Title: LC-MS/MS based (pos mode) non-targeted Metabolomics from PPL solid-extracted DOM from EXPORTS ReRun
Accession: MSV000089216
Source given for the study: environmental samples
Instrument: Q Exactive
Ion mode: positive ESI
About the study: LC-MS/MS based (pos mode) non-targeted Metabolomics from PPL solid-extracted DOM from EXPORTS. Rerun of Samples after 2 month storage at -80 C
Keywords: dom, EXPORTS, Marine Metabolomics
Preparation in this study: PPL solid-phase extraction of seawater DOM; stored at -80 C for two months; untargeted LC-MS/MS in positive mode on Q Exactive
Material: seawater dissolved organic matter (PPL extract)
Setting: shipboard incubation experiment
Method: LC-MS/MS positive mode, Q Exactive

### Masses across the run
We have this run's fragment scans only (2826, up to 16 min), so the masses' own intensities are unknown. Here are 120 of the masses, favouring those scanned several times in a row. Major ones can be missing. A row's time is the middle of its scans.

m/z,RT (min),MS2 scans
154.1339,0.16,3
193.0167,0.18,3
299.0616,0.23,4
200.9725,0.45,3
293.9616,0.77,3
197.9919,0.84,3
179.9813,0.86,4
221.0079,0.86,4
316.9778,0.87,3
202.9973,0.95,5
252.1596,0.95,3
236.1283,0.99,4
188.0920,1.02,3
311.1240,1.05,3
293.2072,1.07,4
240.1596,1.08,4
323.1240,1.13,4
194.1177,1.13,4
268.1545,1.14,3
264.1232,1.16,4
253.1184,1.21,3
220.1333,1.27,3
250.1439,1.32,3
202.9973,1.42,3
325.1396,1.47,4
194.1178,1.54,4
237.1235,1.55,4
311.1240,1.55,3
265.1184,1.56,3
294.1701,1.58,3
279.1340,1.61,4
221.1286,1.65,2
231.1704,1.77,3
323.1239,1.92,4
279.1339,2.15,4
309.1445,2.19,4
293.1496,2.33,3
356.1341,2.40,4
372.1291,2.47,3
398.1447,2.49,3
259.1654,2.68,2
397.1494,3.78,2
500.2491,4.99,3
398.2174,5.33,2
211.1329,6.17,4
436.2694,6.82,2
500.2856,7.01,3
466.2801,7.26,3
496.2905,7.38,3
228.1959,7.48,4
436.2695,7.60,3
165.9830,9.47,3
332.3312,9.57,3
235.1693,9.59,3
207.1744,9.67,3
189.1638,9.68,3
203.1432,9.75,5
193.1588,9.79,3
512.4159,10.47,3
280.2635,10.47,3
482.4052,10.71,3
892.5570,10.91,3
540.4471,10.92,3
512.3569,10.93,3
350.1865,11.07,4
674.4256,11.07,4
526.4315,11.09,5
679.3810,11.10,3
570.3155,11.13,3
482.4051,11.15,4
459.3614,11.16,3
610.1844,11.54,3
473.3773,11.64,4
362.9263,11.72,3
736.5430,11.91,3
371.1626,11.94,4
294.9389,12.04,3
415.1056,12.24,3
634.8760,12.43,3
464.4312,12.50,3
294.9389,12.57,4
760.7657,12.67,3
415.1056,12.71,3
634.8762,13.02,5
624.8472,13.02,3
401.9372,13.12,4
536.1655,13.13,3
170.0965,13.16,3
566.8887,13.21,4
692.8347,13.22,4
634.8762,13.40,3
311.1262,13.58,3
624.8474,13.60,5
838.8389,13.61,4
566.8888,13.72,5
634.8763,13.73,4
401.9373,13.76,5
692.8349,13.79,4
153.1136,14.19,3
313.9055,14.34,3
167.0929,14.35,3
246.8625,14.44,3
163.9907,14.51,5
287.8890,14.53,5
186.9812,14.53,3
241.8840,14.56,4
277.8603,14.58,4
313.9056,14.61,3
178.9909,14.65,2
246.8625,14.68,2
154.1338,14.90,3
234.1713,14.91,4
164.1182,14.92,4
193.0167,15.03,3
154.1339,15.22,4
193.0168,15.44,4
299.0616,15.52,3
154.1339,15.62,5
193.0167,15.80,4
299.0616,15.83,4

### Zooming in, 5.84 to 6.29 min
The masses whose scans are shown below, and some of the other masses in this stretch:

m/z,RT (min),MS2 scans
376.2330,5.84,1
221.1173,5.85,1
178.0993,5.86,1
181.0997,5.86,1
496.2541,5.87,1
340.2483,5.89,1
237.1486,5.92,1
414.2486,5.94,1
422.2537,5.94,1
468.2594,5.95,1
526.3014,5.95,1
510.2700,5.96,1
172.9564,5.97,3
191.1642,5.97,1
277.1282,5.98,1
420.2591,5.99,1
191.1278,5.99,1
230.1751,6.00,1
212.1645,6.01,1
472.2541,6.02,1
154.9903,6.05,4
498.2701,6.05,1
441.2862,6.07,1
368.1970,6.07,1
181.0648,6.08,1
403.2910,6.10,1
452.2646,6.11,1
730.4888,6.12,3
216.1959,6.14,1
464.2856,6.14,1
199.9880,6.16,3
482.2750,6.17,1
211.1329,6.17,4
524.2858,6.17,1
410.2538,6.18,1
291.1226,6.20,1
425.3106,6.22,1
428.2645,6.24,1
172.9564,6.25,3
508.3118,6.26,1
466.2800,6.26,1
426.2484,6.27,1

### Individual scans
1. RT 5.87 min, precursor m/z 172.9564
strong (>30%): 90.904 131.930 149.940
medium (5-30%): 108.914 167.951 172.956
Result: Likely inorganic or metal-containing ion.

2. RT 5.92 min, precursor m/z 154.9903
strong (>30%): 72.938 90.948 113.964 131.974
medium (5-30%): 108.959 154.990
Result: Likely inorganic or metal-containing ion.

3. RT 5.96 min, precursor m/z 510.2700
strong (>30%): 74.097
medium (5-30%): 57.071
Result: Best ion formula, uncertain: C26H40NO9+.
Fragment ions:
57.071 C4H9+
74.097 C4H12N+

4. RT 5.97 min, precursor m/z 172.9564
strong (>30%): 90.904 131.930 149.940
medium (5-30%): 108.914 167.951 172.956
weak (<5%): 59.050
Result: Likely inorganic or metal-containing ion.

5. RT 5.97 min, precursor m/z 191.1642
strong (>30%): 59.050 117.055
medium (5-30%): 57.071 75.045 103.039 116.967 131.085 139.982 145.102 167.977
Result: C10H23O3+; most likely C10H22O3 as [M+H]+. No structure assigned.

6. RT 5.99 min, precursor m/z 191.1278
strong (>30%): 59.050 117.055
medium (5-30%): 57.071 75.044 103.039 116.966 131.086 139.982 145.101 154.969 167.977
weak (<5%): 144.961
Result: C9H19O4+; most likely C9H18O4 as [M+H]+. No structure assigned.
Fragment ions:
57.071 C4H9+
59.050 C3H7O+
75.044 C3H7O2+
103.039 C4H7O3+ (C5H12O lost)
117.055 C5H9O3+ (C4H10O lost)

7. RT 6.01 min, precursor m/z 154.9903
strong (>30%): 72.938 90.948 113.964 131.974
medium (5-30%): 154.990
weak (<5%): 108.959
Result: Likely inorganic or metal-containing ion.

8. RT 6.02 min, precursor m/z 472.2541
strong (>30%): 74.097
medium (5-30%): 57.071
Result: Candidate ion formulas, none certain: C23H38NO9+ 0.37. Small ions: 74.097 C4H12N+.

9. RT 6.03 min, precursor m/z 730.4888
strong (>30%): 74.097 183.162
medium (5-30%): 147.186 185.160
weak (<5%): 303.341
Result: Candidate ion formulas, none certain: C42H68NO9+ 0.40. Small ions: 74.097 C4H12N+.

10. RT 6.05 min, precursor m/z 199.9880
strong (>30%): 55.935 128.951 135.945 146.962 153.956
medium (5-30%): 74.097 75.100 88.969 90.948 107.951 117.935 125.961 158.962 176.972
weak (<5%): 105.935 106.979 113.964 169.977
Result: Likely inorganic or metal-containing ion.

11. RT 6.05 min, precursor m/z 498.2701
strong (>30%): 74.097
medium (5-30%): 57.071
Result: Candidate ion formulas, none certain: C25H40NO9+ 0.51. Small ions: 74.097 C4H12N+.

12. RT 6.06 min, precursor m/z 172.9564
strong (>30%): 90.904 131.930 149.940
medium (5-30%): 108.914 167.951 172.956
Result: Likely inorganic or metal-containing ion.

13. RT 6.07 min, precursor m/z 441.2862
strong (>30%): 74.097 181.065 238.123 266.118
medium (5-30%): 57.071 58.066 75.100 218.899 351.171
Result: Candidate ion formulas, none certain: C25H37N4O3+ 0.58. The first would be C25H36N4O3 as [M+H]+. Under C25H37N4O3+: assigned product ions: 266.118 C17H16NO2+, 238.123 C16H16NO+, 181.065 C13H9O+, 74.097 C4H12N+, 58.066 C3H8N+, 57.071 C4H9+.

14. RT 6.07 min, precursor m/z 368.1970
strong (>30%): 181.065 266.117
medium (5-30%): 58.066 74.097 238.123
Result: Best ion formula, uncertain: C21H26N3O3+.
Fragment ions:
58.066 C3H8N+
74.097 C4H12N+
181.065 C13H9O+
238.123 C16H16NO+

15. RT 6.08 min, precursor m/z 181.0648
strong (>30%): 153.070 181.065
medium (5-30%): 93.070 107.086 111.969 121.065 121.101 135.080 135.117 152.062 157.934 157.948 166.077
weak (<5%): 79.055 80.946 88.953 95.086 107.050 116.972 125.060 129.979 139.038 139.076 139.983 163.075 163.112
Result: Best ion formula, uncertain: C13H9O+.
Fragment ions:
152.062 C12H8+•
153.070 C12H9+ (CO lost)
181.065 precursor
Chance of each structure:
0.10 Fluorenone, O=C1c2ccccc2-c2ccccc21 as [M+H]+
0.03 4-phenylbenzoic-acid, O=C(O)c1ccc(-c2ccccc2)cc1 as [M+H-H2O]+
0.87 not listed

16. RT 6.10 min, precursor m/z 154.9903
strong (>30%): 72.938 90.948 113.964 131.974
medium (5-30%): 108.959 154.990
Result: Likely inorganic or metal-containing ion.

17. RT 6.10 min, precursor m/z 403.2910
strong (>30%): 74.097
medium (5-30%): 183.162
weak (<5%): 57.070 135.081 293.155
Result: Candidate ion formulas, none certain: C19H39N4O5+ 0.08. Small ions: 74.097 C4H12N+.

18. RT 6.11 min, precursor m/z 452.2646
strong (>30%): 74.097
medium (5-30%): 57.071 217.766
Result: Candidate ion formulas, none certain: C24H38NO7+ 0.35. Small ions: 74.097 C4H12N+.

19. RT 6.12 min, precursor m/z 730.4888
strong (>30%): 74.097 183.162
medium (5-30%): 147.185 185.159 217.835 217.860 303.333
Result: Candidate ion formulas, none certain: C42H68NO9+ 0.44. Small ions: 74.097 C4H12N+.

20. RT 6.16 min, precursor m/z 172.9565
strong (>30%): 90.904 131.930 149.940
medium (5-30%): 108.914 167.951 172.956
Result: Likely inorganic or metal-containing ion.

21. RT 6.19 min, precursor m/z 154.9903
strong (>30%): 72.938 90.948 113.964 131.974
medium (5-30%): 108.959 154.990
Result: Likely inorganic or metal-containing ion.

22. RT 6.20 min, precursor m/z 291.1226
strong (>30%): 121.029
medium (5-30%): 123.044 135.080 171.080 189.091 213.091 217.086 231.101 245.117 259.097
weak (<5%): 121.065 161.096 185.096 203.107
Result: C16H19O5+; most likely C16H18O5 as [M+H]+. No structure assigned.
Fragment ions:
121.029 C7H5O2+
121.065 C8H9O+
123.044 C7H7O2+
135.080 C9H11O+
161.096 C11H13O+
171.080 C12H11O+
185.096 C13H13O+
189.091 C12H13O2+
203.107 C13H15O2+ (C3H4O3 lost)
213.091 C14H13O2+ (C2H6O3 lost)
217.086 C13H13O3+ (C3H6O2 lost)
231.101 C14H15O3+ (C2H4O2 lost)
245.117 C15H17O3+ (CH2O2 lost)
259.097 C15H15O4+ (CH4O lost)

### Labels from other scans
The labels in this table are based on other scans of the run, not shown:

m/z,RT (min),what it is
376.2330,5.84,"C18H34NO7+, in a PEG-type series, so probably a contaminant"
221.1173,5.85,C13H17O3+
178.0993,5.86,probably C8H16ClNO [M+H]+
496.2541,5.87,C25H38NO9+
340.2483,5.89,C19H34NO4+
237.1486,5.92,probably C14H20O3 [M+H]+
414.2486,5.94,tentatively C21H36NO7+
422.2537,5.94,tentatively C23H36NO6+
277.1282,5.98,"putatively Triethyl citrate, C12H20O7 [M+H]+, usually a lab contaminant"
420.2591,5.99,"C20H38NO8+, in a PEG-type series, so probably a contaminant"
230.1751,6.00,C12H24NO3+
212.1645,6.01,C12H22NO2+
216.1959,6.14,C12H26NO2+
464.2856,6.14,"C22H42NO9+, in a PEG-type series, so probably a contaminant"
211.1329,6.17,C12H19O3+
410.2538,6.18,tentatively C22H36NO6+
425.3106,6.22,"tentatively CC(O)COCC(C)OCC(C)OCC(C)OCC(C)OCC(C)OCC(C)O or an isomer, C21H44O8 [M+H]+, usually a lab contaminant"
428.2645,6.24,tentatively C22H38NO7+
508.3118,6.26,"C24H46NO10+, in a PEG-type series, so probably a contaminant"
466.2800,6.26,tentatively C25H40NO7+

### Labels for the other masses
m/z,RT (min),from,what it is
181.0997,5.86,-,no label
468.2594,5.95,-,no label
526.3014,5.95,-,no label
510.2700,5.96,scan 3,tentatively C26H40NO9+
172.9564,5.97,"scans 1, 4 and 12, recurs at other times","probably an inorganic or metal-containing ion (perhaps background, or a peak's tail)"
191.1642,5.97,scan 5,probably C10H22O3 [M+H]+
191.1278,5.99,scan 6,probably C9H18O4 [M+H]+
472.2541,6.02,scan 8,no label
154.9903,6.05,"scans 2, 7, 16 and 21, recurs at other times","probably an inorganic or metal-containing ion (perhaps background, or a peak's tail)"
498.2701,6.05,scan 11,no label
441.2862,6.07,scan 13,no label
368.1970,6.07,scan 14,tentatively C21H26N3O3+
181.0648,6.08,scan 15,tentatively C13H9O+
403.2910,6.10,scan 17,no label
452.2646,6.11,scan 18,no label
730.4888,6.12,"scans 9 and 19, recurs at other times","no label (perhaps background, or a peak's tail)"
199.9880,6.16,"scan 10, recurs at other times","probably an inorganic or metal-containing ion (perhaps background, or a peak's tail)"
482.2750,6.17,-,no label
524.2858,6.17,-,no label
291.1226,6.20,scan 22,probably C16H18O5 [M+H]+
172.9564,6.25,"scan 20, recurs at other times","probably an inorganic or metal-containing ion (perhaps background, or a peak's tail)"
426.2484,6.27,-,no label